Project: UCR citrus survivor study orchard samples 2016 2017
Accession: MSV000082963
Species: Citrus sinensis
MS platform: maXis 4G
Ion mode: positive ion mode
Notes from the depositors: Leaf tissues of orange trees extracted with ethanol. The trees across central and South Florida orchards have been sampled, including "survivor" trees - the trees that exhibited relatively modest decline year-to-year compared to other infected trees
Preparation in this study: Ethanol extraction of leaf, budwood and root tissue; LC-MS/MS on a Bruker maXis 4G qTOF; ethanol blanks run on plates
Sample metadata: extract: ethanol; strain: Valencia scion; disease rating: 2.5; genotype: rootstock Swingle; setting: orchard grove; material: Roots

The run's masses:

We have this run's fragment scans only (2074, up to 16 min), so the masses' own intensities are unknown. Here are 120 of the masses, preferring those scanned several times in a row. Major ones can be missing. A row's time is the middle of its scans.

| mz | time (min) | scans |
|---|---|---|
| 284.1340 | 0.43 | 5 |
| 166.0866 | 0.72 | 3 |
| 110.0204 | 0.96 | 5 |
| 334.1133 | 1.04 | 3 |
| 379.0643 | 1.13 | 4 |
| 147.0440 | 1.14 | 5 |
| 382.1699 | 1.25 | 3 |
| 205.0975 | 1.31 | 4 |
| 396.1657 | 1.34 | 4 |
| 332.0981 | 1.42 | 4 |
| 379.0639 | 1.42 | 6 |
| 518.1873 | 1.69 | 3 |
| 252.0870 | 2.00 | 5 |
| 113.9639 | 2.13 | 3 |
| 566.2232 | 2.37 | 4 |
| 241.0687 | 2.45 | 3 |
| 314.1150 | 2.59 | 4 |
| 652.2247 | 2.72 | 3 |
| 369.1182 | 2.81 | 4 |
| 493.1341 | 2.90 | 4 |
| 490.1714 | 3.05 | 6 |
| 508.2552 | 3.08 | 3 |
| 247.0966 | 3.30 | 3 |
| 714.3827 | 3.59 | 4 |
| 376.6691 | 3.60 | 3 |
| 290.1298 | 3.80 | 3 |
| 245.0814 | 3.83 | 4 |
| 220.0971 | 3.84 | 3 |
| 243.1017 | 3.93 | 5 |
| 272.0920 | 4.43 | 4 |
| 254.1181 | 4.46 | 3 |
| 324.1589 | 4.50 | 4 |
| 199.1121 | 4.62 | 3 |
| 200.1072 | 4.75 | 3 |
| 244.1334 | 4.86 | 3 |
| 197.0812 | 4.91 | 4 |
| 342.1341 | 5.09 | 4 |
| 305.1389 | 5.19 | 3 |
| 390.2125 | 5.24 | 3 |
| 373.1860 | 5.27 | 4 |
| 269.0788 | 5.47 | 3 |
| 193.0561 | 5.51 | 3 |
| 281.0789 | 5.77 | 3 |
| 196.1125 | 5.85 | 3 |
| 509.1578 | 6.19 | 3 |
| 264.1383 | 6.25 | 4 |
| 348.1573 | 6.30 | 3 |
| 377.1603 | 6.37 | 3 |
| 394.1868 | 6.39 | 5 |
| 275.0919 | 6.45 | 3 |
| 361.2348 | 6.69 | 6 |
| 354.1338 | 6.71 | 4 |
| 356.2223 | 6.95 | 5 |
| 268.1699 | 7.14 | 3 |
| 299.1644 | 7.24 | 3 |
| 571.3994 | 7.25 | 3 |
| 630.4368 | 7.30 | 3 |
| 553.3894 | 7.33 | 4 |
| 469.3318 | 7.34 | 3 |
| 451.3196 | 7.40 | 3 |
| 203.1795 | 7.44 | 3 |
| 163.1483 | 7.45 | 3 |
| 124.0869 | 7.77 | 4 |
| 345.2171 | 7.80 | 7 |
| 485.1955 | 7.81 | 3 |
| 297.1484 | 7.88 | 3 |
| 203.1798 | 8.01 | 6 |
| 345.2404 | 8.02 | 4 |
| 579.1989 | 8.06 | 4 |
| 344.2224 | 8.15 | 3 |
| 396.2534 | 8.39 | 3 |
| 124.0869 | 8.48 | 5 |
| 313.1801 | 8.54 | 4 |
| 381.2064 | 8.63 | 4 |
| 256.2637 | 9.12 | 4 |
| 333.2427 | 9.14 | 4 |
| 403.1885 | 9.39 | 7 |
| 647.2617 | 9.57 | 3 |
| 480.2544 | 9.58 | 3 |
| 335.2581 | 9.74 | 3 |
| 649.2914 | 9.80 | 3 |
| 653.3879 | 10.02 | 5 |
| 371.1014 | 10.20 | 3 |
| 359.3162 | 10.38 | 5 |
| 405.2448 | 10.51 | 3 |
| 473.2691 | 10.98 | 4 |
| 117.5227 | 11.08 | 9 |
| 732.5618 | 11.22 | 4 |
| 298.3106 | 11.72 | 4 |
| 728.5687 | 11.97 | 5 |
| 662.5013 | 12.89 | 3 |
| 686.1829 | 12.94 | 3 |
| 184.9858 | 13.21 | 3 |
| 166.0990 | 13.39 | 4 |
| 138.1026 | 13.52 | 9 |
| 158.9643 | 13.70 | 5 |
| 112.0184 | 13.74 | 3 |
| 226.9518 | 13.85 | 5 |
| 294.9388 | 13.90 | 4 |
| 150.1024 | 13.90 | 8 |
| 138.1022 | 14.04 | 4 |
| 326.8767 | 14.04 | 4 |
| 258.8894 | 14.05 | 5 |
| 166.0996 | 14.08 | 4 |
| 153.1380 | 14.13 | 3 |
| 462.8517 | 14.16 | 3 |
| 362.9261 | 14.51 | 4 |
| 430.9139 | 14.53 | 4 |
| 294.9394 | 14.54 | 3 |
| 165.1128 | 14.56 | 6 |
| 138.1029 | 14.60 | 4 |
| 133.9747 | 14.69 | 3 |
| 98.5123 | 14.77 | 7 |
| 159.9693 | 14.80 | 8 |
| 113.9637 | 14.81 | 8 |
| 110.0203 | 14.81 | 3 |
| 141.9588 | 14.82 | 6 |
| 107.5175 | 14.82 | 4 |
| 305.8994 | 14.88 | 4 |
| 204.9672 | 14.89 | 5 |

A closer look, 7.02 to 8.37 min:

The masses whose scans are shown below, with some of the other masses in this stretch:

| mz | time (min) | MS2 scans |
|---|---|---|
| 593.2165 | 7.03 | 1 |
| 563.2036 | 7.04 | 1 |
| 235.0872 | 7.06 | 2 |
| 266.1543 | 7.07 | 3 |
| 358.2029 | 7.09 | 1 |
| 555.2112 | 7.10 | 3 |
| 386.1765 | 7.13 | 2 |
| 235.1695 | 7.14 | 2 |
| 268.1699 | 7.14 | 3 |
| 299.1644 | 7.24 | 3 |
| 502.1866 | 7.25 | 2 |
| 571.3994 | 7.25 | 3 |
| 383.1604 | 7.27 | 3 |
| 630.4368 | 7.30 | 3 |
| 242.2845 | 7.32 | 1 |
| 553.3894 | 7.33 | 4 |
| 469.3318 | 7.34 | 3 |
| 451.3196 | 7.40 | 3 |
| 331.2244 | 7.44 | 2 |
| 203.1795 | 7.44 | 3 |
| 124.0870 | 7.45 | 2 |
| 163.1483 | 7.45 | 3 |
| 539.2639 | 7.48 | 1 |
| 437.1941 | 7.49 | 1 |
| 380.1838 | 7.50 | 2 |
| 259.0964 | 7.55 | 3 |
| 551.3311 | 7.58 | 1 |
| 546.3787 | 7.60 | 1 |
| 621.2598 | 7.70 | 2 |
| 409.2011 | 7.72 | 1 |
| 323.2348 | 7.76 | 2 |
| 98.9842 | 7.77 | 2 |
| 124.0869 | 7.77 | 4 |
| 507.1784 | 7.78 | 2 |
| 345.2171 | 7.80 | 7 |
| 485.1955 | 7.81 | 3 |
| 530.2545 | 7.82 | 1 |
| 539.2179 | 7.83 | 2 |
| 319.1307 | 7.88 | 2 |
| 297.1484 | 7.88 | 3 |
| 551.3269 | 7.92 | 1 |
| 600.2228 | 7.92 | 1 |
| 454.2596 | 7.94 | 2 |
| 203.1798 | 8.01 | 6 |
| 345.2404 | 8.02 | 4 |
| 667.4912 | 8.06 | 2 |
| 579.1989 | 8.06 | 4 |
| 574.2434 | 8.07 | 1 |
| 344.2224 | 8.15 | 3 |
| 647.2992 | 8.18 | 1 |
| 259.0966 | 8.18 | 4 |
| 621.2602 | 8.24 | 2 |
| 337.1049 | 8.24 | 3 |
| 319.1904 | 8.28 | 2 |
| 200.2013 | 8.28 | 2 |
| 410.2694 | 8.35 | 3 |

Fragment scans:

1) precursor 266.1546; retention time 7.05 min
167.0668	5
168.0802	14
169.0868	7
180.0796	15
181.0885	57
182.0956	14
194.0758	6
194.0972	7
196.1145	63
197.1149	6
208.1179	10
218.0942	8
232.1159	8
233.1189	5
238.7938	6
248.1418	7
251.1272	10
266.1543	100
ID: Best ion formula, uncertain: C18H20NO+. This scan alone may not settle the call.
Peak assignments:
168.0802: C12H10N+ (loss of C6H10O)
180.0796: C13H10N+ (loss of C5H10O)
182.0956: C13H12N+ (loss of C5H8O)
194.0972: C14H12N+ (loss of C4H8O)
248.1418: C18H18N+ (loss of H2O)
266.1543: C18H20NO+ (precursor)

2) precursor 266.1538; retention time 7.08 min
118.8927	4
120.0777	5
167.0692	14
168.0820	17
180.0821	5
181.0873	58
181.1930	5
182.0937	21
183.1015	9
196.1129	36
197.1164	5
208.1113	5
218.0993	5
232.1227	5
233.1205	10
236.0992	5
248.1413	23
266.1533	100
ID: Best ion formula, uncertain: C18H20NO+. This scan alone may not settle the call.
Peak assignments:
168.0820: C12H10N+ (loss of C6H10O)
180.0821: C13H10N+ (loss of C5H10O)
196.1129: C14H14N+ (loss of C4H6O)
208.1113: C15H14N+ (loss of C3H6O)
266.1533: C18H20NO+ (precursor)

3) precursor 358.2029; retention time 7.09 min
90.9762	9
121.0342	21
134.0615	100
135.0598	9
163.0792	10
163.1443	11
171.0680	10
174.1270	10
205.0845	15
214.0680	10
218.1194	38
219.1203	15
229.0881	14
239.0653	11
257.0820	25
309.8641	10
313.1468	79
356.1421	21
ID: Mass differences fit C2H7N to 313.1468.

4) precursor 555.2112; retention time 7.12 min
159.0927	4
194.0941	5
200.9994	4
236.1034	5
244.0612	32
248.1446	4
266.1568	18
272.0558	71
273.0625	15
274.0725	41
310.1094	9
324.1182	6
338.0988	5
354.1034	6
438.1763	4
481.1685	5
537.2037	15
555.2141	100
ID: Mass differences fit H2O to 537.2037. Formula candidates: C24H35N4O9S+ 0.16.

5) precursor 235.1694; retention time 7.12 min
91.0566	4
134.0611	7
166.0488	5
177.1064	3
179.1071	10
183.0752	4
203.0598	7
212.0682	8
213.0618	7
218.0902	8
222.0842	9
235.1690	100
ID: Best ion formula, uncertain: C15H23O2+.

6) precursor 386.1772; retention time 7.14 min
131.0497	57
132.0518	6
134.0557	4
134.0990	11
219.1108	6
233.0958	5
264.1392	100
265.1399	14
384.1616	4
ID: Best ion formula, uncertain: C25H24NO3+. This ion alone may not settle the call.
Peak assignments:
131.0497: C9H7O+
233.0958: C17H13O+
264.1392: C18H18NO+

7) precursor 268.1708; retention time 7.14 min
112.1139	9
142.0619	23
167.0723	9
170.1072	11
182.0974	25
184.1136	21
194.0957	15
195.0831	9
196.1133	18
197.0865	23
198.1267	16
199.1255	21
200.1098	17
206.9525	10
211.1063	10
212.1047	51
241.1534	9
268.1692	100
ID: Best ion formula, uncertain: C18H22NO+.

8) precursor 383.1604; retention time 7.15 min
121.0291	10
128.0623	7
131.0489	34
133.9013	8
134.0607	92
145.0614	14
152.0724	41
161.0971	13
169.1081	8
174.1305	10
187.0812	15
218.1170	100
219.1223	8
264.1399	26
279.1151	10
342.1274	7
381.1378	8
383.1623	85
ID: Likely formula C21H22N2O5 ([M+H]+, ion C21H23N2O5+).
Peak assignments:
121.0291: C7H5O2+
131.0489: C9H7O+
134.0607: C8H8NO+
145.0614: C5H9N2O3+
161.0971: C11H13O+
218.1170: C13H16NO2+
264.1399: C18H18NO+
279.1151: C17H15N2O2+
383.1623: C21H23N2O5+ (precursor)

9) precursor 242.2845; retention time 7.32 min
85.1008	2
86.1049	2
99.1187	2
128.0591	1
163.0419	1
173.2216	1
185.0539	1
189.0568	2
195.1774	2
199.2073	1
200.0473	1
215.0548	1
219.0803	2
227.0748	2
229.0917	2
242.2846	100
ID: The ion is C16H36N+.

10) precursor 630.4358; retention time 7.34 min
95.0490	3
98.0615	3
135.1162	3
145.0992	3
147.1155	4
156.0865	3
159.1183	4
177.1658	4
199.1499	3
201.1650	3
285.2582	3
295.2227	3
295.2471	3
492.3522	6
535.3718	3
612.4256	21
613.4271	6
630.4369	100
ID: Best ion formula, uncertain: C37H60NO7+. This ion alone may not settle the call.
Peak assignments:
95.0490: C6H7O+
98.0615: C5H8NO+
135.1162: C10H15+
159.1183: C12H15+
199.1499: C15H19+
201.1650: C15H21+
285.2582: C21H33+
612.4256: C37H58NO6+ (loss of H2O)
630.4369: C37H60NO7+ (precursor)

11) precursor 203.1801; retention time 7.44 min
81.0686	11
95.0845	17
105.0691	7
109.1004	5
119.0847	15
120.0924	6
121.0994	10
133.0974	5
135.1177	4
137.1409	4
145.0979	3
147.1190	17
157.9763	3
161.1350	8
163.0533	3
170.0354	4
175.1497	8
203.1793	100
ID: The ion is C15H23+.

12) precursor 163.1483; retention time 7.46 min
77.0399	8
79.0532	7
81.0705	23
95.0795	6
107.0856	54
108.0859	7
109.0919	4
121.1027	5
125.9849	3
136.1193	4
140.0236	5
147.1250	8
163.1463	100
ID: Mass differences fit C4H8 to 107.0856. Formula candidates: C12H19+ 0.88. If C12H19+: assigned product ions: 121.1027 C9H13+, 107.0856 C8H11+, 81.0705 C6H9+, 79.0532 C6H7+, 77.0399 C6H5+.

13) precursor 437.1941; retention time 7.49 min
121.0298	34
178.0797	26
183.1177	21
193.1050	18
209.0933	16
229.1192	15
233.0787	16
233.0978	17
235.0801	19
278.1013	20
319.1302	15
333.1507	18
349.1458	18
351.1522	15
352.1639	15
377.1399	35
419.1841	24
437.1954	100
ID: Best ion formula, uncertain: C22H25N6O4+.
Candidates for C22H24N6O4 [M+H]+, with the chance of each:
COc1c(Nc2cc(NC(=O)C3CC3)ncc2C(=O)CCO)cccc1-c1ncn(C)n1 (in silico) 11%
something else 89%
Peak assignments:
121.0298: C7H5O2+
183.1177: C14H15+
209.0933: C10H13N2O3+
233.0787: C9H9N6O2+
319.1302: C17H15N6O+
352.1639: C20H22N3O3+ (loss of C2H3N3O)
419.1841: C22H23N6O3+ (loss of H2O)
437.1954: C22H25N6O4+ (precursor)

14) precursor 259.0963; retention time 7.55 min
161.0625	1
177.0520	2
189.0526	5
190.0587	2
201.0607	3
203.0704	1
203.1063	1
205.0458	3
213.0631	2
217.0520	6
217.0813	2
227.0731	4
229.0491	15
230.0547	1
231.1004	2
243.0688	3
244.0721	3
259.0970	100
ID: The ion is C15H15O4+. This scan alone may not settle the call.

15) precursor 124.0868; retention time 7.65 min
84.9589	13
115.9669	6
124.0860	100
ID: Best ion formula, uncertain: C6H10N3+. This scan alone may not settle the call.

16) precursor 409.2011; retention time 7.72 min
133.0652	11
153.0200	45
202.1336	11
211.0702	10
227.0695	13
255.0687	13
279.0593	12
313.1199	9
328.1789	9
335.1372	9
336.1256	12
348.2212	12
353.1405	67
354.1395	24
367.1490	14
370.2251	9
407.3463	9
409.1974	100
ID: Mass differences fit C4H8 to 353.1405.

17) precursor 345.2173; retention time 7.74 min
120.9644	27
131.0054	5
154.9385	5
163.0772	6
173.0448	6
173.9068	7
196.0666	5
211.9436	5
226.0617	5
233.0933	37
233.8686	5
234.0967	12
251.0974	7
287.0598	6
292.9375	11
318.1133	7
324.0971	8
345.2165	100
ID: [M+Na]+ of C16H35O4P; best candidate, uncertain: Bis(2-ethylhexyl) phosphate, CCCCC(CC)COP(=O)(O)OCC(CC)CCCC.

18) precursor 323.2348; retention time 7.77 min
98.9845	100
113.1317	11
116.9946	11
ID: Elutes with scan 17, and the two masses fit one molecule, C16H35O4P, as [M+Na]+ there and [M+H]+ here. [M+H]+ of C16H35O4P; best candidate, uncertain: Bis(2-ethylhexyl) phosphate, CCCCC(CC)COP(=O)(O)OCC(CC)CCCC. Class: Organic phosphoric acids and derivatives.
Candidates for C16H35O4P [M+H]+, with the chance of each:
Bis(2-ethylhexyl) phosphate, CCCCC(CC)COP(=O)(O)OCC(CC)CCCC 62%
something else 38%
Peak assignments:
98.9845: H4O4P+
113.1317: C8H17+

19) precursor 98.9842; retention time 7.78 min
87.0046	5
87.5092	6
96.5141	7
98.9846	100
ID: Best ion formula, uncertain: H4O4P+. May be an in-source fragment.

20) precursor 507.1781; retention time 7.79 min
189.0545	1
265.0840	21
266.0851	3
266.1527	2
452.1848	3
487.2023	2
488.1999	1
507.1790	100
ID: Best ion formula, uncertain: C30H28NaO6+.
Peak assignments:
189.0545: C11H9O3+
507.1790: C30H28NaO6+ (precursor)

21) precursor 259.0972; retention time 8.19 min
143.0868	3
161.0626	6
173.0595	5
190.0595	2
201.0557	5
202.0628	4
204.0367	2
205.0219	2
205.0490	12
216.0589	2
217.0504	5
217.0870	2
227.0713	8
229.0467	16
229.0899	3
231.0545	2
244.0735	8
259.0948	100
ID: The ion is C15H15O4+.
Candidates for C15H14O4 [M+H]+, with the chance of each:
5-Methoxyseselin, COc1cc2c(c3oc(=O)ccc13)C=CC(C)(C)O2 9%
Xanthoxyletin, COc1c2c(cc3oc(=O)ccc13)OC(C)(C)C=C2 8%
Alloxanthoxyletin, COc1cc2oc(=O)ccc2c2c1C=CC(C)(C)O2 6%
something else 77%
Peak assignments:
143.0868: C11H11+
173.0595: C11H9O2+ (loss of C4H6O2)
201.0557: C12H9O3+ (loss of C3H6O)
205.0490: C11H9O4+ (loss of C4H6)
217.0504: C12H9O4+ (loss of C3H6)
217.0870: C13H13O3+ (loss of C2H2O)
227.0713: C14H11O3+ (loss of CH4O)
259.0948: C15H15O4+ (precursor)

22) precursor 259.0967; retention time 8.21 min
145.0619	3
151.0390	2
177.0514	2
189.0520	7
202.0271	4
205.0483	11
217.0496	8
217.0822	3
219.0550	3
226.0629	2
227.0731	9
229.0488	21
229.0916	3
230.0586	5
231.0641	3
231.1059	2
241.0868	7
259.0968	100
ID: Likely formula C15H14O4 ([M+H]+, ion C15H15O4+).
Peak assignments:
151.0390: C8H7O3+
205.0483: C11H9O4+ (loss of C4H6)
217.0496: C12H9O4+ (loss of C3H6)
229.0488: C13H9O4+ (loss of C2H6)
231.0641: C13H11O4+ (loss of C2H4)
241.0868: C15H13O3+ (loss of H2O)
259.0968: C15H15O4+ (precursor)

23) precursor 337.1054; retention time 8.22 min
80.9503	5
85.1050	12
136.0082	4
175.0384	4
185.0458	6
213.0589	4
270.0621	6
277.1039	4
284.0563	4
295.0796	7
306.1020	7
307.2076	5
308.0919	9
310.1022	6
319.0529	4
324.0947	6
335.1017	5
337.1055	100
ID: Not annotated.

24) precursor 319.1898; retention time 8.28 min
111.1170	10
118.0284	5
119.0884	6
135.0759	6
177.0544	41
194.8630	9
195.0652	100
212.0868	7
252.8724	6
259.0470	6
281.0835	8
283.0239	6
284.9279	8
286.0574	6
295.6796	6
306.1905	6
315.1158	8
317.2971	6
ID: Best ion formula, uncertain: C19H27O4+.
Candidates for C19H26O4 [M+H]+, with the chance of each:
CCC(=O)c1c(O)cc(O)c(CC=C(C)CCC=C(C)C)c1O 14%
COc1cc(O)c(C(C)=O)c(O)c1CC=C(C)CCC=C(C)C 5%
something else 81%
Peak assignments:
111.1170: C8H15+
177.0544: C10H9O3+
195.0652: C10H11O4+

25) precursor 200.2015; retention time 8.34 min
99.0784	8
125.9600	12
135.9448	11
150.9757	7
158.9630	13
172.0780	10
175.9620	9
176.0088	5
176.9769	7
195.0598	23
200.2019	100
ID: Best ion formula, uncertain: C12H26NO+. This scan alone may not settle the call.

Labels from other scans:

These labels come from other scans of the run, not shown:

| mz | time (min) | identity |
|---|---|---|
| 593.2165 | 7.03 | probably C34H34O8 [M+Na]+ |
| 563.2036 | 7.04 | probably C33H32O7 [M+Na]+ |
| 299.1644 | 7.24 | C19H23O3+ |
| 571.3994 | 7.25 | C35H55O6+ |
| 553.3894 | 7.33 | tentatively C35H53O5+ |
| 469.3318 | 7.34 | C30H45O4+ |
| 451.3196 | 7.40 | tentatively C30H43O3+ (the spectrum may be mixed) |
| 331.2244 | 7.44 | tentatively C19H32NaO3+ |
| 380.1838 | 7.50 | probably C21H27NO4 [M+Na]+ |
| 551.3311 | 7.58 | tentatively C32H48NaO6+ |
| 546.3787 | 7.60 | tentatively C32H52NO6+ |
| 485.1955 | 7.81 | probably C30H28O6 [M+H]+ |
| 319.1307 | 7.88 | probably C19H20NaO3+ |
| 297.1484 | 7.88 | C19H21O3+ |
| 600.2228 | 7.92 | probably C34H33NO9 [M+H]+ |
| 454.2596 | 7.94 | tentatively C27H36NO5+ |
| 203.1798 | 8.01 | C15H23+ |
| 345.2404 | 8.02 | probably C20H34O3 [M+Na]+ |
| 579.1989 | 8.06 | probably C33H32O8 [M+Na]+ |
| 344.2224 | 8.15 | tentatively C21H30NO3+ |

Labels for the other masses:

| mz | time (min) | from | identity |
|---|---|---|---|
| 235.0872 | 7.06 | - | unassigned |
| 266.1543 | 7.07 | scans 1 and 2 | tentatively C18H20NO+ |
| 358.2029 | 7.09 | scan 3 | unassigned |
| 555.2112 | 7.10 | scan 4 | unassigned |
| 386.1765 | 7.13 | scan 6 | tentatively C25H24NO3+ |
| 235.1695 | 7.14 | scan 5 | tentatively C15H23O2+ |
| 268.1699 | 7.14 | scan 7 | tentatively C18H22NO+ |
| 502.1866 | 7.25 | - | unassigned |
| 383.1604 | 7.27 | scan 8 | probably C21H22N2O5 [M+H]+ |
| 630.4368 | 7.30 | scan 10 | tentatively C37H60NO7+ |
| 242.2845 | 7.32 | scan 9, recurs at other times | probably C16H36N+ (perhaps background, or a peak's tail) |
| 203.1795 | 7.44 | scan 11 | probably C15H23+ |
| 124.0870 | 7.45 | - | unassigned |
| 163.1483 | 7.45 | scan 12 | unassigned |
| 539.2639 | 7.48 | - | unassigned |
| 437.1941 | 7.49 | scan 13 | tentatively C22H25N6O4+ |
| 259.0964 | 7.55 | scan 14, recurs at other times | probably C15H15O4+ (perhaps background, or a peak's tail) |
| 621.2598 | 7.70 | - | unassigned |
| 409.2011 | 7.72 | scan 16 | unassigned |
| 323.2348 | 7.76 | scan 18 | tentatively Bis(2-ethylhexyl) phosphate, C16H35O4P [M+H]+, usually a lab contaminant |
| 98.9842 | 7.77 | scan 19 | tentatively H4O4P+ |
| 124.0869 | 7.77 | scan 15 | tentatively C6H10N3+ |
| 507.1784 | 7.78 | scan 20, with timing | probably [M+Na]+ of the molecule that gives 485.1955 (C30H28O6) |
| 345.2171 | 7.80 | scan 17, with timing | probably [M+Na]+ of the molecule that gives 323.2348 (tentatively Bis(2-ethylhexyl) phosphate), usually a lab contaminant |
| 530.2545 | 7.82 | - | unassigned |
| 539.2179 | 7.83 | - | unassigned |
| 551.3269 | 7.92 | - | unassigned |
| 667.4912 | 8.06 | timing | probably [2M+Na]+ of the molecule that gives 345.2404 (C20H34O3) |
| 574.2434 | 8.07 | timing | probably [M+NH4]+ of the molecule that gives 579.1989 (C33H32O8) |
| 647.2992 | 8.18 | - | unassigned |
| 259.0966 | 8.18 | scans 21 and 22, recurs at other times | probably C15H14O4 [M+H]+ (perhaps background, or a peak's tail) |
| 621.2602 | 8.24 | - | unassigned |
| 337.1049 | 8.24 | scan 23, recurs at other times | unassigned (perhaps background, or a peak's tail) |
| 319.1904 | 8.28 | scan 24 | tentatively C19H27O4+ |
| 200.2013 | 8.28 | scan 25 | tentatively C12H26NO+ |
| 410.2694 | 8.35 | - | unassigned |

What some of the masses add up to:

- At 7.76 min, 2 masses probably come from one molecule, tentatively Bis(2-ethylhexyl) phosphate (C16H35O4P), usually a lab contaminant: 323.2348 [M+H]+ and 345.2171 [M+Na]+.
- At 7.81 min, 2 masses probably come from one molecule, C30H28O6: 485.1955 [M+H]+ and 507.1784 [M+Na]+.
- At 8.02 min, 2 masses probably come from one molecule, C20H34O3: 345.2404 [M+Na]+ and 667.4912 [2M+Na]+.
- At 8.06 min, 2 masses probably come from one molecule, C33H32O8: 579.1989 [M+Na]+ and 574.2434 [M+NH4]+.